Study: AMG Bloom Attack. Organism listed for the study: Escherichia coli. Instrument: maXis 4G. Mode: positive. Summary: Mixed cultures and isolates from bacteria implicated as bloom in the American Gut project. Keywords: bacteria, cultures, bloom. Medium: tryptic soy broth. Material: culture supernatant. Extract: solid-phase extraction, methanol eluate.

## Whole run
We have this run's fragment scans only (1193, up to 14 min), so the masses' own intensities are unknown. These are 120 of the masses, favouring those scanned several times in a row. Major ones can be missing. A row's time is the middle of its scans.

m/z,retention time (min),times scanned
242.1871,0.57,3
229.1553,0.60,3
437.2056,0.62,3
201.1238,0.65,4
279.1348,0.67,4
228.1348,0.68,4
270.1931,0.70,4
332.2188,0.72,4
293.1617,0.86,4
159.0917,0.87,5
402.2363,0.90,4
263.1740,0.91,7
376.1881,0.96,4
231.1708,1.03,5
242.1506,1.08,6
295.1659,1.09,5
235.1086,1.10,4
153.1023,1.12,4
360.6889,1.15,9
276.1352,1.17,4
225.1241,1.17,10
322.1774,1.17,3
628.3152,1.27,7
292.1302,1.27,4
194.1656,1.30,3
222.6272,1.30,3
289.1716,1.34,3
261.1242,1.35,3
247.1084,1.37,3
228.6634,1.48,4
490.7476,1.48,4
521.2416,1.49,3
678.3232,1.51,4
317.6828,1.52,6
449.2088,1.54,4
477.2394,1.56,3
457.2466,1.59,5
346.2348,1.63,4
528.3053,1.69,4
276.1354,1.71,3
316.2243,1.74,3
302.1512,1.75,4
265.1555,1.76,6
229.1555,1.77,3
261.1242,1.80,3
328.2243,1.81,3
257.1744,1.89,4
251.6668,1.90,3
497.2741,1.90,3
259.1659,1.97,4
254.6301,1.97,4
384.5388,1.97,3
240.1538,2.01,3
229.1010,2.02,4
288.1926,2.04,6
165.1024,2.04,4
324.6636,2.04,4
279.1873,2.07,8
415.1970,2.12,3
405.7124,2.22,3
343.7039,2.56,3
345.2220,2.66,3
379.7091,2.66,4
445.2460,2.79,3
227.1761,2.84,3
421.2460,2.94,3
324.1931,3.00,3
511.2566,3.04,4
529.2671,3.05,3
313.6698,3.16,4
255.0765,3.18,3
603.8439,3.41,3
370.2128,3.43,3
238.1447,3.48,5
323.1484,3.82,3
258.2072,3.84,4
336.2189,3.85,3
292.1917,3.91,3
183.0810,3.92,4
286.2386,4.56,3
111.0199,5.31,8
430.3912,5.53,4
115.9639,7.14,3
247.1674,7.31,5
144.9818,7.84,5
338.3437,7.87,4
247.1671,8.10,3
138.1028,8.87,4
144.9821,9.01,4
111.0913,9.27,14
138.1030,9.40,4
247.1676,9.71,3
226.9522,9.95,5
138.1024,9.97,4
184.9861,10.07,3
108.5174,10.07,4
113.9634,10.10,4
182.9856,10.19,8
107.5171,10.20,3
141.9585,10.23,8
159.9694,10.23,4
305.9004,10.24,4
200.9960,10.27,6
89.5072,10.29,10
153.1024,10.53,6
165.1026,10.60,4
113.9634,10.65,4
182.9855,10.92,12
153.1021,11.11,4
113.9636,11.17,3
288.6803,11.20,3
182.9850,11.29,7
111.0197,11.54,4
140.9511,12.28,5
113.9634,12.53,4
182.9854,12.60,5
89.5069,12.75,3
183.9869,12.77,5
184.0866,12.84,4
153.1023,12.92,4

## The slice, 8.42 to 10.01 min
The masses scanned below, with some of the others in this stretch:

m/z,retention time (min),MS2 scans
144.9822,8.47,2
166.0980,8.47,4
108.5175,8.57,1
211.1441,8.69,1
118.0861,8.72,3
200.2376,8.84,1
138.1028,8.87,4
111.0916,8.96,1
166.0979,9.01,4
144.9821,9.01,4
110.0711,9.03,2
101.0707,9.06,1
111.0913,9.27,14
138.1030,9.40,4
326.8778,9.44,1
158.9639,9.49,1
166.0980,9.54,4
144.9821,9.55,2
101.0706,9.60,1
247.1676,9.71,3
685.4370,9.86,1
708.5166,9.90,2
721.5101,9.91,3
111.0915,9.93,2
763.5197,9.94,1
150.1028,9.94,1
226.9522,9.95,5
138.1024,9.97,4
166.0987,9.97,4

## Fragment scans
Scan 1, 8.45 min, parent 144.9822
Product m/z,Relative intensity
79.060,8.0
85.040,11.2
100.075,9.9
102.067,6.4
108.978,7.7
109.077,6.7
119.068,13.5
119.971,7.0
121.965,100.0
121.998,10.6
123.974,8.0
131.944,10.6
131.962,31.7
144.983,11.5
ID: Best ion formula, uncertain: C5H2N2NaS+. A better scan would help confirm this. Much of the strong signal is not assigned to this ion.

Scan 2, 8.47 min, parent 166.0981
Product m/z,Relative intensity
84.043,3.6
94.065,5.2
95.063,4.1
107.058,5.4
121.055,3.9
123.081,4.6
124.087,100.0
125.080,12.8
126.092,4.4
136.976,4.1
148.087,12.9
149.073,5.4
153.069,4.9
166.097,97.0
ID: Likely formula C8H11N3O ([M+H]+, ion C8H12N3O+). A better scan would help confirm this. (p = 0.84).
Structure candidates for C8H11N3O [M+H]+, most likely first: N-(2,5-dimethylpyrimidin-4-yl)acetamide, CC(=O)Nc1nc(C)ncc1C (in silico) (8%) | CC(=O)Nc1cnc(C)nc1C (in silico) (4%) | CC(=O)Nc1nc(C)cnc1C (in silico) (3%) | not listed (85%)
Peaks: 94.065: C6H8N+ (C2H4N2O lost) | 124.087: C6H10N3+ (C2H2O lost) | 148.087: C8H10N3+ (H2O lost) | 166.097: precursor

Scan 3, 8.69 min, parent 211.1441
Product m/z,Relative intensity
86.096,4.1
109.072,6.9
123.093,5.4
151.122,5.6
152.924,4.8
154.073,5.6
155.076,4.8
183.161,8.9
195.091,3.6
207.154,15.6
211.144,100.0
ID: Best ion formula, uncertain: C11H19N2O2+.

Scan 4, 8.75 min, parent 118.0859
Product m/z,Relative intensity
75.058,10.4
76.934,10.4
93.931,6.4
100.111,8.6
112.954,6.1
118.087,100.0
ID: Best ion formula, uncertain: C5H12NO2+.

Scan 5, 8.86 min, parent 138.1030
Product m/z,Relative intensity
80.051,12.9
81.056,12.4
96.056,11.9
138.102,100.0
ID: Likely formula C7H11N3 ([M+H]+, ion C7H12N3+). (p = 0.99).
Structure candidates for C7H11N3 [M+H]+, most likely first: Isaxonine, CC(C)Nc1ncccn1 (35%) | 5-methyl-4,5,6,7-tetrahydro-2H-benzotriazole, CC1CCc2n[nH]nc2C1 (8%) | 5-cyclopropyl-5-methylpyrazol-3-amine, CC1(C2CC2)C=C(N)N=N1 (6%) | not listed (51%)
Peaks: 80.051: C5H6N+ (C2H6N2 lost) | 96.056: C4H6N3+ (C3H6 lost) | 138.102: precursor

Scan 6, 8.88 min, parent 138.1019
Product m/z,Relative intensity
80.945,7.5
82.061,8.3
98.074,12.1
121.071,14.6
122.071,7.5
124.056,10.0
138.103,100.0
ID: Composition C7H12N3+; not identified further. A better scan would help confirm this.

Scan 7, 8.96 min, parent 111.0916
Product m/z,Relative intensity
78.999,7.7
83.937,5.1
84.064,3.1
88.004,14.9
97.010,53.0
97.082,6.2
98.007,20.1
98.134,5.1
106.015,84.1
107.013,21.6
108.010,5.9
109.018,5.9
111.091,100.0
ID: Best ion formula, uncertain: C6H11N2+. Much of the strong signal is not assigned to this ion.

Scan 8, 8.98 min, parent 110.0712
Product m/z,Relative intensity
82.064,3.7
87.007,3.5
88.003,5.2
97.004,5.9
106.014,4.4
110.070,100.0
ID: Composition C5H8N3+; not identified further. A better scan would help confirm this.

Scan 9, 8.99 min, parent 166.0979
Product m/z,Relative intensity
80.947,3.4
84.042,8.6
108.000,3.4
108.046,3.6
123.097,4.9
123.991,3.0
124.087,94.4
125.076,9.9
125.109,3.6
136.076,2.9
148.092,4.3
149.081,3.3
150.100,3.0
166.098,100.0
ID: Likely formula C8H11N3O ([M+H]+, ion C8H12N3O+). (p = 0.93). Likely class: Organonitrogen compounds. A better scan would help confirm this.
Structure candidates for C8H11N3O [M+H]+, most likely first: N-(2,5-dimethylpyrimidin-4-yl)acetamide, CC(=O)Nc1nc(C)ncc1C (in silico) (7%) | N-(2,6-dimethylpyrimidin-4-yl)acetamide, CC(=O)Nc1cc(C)nc(C)n1 (in silico) (6%) | N-(4,6-dimethylpyrimidin-2-yl)acetamide, CC(=O)Nc1nc(C)cc(C)n1 (5%) | not listed (82%)
Peaks: 124.087: C6H10N3+ (C2H2O lost) | 166.098: precursor

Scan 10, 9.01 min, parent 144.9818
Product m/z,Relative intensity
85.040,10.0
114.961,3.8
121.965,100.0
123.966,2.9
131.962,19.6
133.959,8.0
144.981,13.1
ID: Likely inorganic or metal-containing ion. (p = 0.80)

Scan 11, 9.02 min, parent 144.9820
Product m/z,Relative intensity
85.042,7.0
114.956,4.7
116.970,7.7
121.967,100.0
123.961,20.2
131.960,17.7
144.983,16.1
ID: Likely inorganic or metal-containing ion. (p = 0.80)

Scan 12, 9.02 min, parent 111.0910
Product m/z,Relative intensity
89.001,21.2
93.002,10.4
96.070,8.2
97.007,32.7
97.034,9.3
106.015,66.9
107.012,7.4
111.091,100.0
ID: Best ion formula, uncertain: C6H11N2+. A better scan would help confirm this.

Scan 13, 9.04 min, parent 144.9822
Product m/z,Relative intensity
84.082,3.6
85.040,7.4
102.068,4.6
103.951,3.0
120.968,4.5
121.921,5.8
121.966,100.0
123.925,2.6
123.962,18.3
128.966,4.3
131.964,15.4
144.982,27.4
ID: Likely inorganic or metal-containing ion. (p = 0.80)

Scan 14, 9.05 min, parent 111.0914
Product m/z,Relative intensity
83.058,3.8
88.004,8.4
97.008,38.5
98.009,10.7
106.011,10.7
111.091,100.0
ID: Best ion formula, uncertain: C6H11N2+. A better scan would help confirm this.

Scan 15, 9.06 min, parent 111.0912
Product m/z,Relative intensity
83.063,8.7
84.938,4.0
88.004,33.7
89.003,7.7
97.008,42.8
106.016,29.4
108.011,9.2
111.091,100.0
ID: Best ion formula, uncertain: C6H11N2+. A better scan would help confirm this.

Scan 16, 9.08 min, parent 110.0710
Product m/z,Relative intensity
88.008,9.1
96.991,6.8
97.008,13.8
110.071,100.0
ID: Composition C5H8N3+; not identified further. A better scan would help confirm this.

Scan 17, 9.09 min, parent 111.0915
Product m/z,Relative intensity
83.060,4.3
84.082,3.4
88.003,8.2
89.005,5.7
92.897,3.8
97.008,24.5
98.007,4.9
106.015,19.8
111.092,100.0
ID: Best ion formula, uncertain: C6H11N2+. A better scan would help confirm this.

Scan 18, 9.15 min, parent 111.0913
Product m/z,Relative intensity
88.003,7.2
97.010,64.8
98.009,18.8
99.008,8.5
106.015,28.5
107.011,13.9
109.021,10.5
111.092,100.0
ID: Best ion formula, uncertain: C6H11N2+. A better scan would help confirm this.

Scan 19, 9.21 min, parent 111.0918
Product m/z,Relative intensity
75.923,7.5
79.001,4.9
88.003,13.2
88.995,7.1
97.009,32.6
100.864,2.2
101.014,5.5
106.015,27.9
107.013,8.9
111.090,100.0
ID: Best ion formula, uncertain: C6H11N2+.

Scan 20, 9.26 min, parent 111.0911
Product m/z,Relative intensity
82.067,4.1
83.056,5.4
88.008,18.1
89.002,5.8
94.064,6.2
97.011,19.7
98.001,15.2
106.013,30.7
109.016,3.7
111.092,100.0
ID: Best ion formula, uncertain: C6H11N2+. A better scan would help confirm this.

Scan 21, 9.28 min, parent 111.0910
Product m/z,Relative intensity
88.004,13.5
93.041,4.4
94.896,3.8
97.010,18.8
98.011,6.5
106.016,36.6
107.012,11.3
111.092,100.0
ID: Best ion formula, uncertain: C6H11N2+. A better scan would help confirm this.

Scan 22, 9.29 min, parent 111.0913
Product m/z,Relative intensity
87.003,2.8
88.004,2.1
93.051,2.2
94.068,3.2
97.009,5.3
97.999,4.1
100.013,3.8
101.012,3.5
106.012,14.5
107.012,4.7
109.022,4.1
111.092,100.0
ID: Best ion formula, uncertain: C6H11N2+. A better scan would help confirm this.

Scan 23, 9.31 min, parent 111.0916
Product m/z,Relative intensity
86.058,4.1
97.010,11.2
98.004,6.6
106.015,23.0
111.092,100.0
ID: Best ion formula, uncertain: C6H11N2+.

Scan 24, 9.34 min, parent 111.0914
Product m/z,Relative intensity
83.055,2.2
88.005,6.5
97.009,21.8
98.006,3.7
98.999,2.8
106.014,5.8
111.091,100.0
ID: Best ion formula, uncertain: C6H11N2+. A better scan would help confirm this.

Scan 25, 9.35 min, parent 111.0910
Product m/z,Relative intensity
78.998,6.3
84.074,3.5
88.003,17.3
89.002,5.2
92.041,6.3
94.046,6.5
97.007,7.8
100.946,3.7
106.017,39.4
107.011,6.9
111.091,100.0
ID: Best ion formula, uncertain: C6H11N2+. A better scan would help confirm this.

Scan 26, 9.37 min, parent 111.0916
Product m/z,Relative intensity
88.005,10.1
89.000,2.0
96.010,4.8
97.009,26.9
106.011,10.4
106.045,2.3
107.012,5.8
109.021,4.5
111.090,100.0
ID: Best ion formula, uncertain: C6H11N2+. A better scan would help confirm this.

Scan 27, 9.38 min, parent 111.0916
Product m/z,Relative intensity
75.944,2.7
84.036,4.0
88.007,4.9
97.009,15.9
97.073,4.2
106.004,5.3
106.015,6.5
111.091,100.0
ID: Best ion formula, uncertain: C6H11N2+. A better scan would help confirm this.

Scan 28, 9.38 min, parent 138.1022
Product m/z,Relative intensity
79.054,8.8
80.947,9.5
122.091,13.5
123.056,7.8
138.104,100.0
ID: Best ion formula, uncertain: C7H12N3+.

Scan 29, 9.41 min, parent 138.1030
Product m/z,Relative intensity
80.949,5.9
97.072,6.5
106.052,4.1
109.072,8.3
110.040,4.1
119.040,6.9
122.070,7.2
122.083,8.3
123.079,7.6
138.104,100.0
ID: Best ion formula, uncertain: C7H12N3+.

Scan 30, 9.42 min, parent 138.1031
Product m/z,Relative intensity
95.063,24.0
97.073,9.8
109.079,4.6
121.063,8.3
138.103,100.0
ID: Composition C7H12N3+; not identified further.

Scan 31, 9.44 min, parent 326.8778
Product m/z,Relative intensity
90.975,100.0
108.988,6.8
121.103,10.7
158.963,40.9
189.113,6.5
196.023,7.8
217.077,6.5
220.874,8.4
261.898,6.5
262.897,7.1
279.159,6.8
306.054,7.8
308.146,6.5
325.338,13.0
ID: Likely salt cluster ion: C2H6O6Cl2Na4K+. A better scan would help confirm this. (p = 0.94)

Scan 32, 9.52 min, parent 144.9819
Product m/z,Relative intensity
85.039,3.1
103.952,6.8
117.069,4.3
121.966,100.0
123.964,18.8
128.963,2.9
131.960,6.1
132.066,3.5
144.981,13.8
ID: Likely inorganic or metal-containing ion. (p = 0.80)

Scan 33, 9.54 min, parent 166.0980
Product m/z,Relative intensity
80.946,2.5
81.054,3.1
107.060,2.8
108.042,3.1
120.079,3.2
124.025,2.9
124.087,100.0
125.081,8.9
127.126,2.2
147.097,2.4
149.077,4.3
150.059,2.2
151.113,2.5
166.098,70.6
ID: Likely formula C8H11N3O ([M+H]+, ion C8H12N3O+). A better scan would help confirm this. (p = 0.89).
Peaks: 124.087: C6H10N3+ (C2H2O lost) | 166.098: precursor

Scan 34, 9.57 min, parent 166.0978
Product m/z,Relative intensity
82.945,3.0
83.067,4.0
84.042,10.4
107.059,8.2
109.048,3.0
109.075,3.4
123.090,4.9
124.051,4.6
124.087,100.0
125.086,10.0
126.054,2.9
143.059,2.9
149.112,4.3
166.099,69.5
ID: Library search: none. Candidate ion formulas, none certain: C8H12N3O+ 0.13. Losses from the precursor: C2H2O to 124.087.

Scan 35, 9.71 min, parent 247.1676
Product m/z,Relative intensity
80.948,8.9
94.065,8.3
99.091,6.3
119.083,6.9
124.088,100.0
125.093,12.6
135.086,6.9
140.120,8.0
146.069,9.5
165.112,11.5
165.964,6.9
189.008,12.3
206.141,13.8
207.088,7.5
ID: Composition C12H19N6+; not identified further. A better scan would help confirm this. (p = 0.95).
Peaks: 94.065: C6H8N+ (C6H11N5 lost) | 99.091: C5H11N2+ (C7H8N4 lost) | 124.088: C6H10N3+ (C6H9N3 lost) | 165.112: C8H13N4+ (C4H6N2 lost) | 206.141: C10H16N5+ (C2H3N lost)

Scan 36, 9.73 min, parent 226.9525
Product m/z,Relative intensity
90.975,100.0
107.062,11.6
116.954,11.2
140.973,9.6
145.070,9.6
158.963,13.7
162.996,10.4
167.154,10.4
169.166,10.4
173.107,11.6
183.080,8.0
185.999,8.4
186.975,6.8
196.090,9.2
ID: Likely salt cluster ion. A better scan would help confirm this. (p = 0.95)

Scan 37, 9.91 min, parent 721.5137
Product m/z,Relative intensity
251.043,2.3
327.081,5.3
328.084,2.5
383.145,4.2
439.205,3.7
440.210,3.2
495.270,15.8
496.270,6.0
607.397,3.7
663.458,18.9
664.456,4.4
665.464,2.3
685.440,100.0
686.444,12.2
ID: Best ion formula, uncertain: C44H70N2O4P+. Another ion of the same compound would help confirm this. Much of the strong signal is not assigned to this ion.

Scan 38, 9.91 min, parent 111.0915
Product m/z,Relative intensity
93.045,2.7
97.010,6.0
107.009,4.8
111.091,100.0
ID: Best ion formula, uncertain: C6H11N2+.

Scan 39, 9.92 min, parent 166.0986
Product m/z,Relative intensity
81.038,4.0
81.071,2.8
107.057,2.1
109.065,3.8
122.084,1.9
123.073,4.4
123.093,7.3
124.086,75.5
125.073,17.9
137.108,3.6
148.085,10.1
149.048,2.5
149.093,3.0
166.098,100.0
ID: Likely formula C8H11N3O ([M+H]+, ion C8H12N3O+). (p = 0.83).
Structure candidates for C8H11N3O [M+H]+, most likely first: CC(=O)Nc1ccc(C)c(N)n1 (in silico) (5%) | CC(=O)Nc1nc(N)ccc1C (in silico) (5%) | not listed (90%)
Peaks: 109.065: C7H9O+ (CH3N3 lost) | 123.093: C7H11N2+ (HNCO lost) | 124.086: C6H10N3+ (C2H2O lost) | 166.098: precursor

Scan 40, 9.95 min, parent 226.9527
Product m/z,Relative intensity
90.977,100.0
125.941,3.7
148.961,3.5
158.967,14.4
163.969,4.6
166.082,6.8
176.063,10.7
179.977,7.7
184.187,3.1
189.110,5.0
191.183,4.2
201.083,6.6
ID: Likely salt cluster ion. A better scan would help confirm this. (p = 0.95)

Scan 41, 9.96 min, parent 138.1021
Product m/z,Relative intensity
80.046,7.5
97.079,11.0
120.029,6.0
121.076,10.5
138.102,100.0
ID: Composition C7H12N3+; not identified further.

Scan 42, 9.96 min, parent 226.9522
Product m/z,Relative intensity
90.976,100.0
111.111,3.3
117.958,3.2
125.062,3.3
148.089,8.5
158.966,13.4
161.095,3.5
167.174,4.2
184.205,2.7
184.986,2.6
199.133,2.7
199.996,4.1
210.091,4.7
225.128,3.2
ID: Likely salt cluster ion. (p = 0.97)

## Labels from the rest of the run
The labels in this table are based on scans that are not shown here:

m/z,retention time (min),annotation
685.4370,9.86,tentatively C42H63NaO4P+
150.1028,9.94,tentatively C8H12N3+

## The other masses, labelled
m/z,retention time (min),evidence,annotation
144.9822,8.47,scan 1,tentatively C5H2N2NaS+ (the spectrum may be mixed)
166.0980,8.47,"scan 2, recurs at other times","probably C8H11N3O [M+H]+ (perhaps background, or a peak's tail)"
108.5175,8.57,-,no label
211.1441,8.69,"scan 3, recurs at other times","tentatively C11H19N2O2+ (perhaps background, or a peak's tail)"
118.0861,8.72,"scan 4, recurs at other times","tentatively C5H12NO2+ (perhaps background, or a peak's tail)"
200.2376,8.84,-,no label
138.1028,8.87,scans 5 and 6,probably C7H11N3 [M+H]+
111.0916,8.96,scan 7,tentatively C6H11N2+ (the spectrum may be mixed)
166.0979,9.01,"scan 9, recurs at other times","probably C8H11N3O [M+H]+ (perhaps background, or a peak's tail)"
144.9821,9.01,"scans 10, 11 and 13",probably an inorganic or metal-containing ion
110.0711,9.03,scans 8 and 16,probably C5H8N3+
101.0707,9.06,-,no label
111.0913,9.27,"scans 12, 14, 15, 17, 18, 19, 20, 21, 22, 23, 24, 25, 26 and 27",tentatively C6H11N2+
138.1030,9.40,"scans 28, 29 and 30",tentatively C7H12N3+
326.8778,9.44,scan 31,probably a salt cluster ion
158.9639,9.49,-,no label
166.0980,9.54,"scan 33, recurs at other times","probably C8H11N3O [M+H]+ (perhaps background, or a peak's tail)"
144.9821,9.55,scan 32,probably an inorganic or metal-containing ion
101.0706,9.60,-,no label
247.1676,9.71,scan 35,probably C12H19N6+
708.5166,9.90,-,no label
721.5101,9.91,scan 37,tentatively C44H70N2O4P+ (the spectrum may be mixed)
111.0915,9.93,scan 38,tentatively C6H11N2+
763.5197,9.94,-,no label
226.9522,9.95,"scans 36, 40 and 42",probably a salt cluster ion
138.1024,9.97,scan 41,probably C7H12N3+
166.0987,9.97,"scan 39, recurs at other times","probably C8H11N3O [M+H]+ (perhaps background, or a peak's tail)"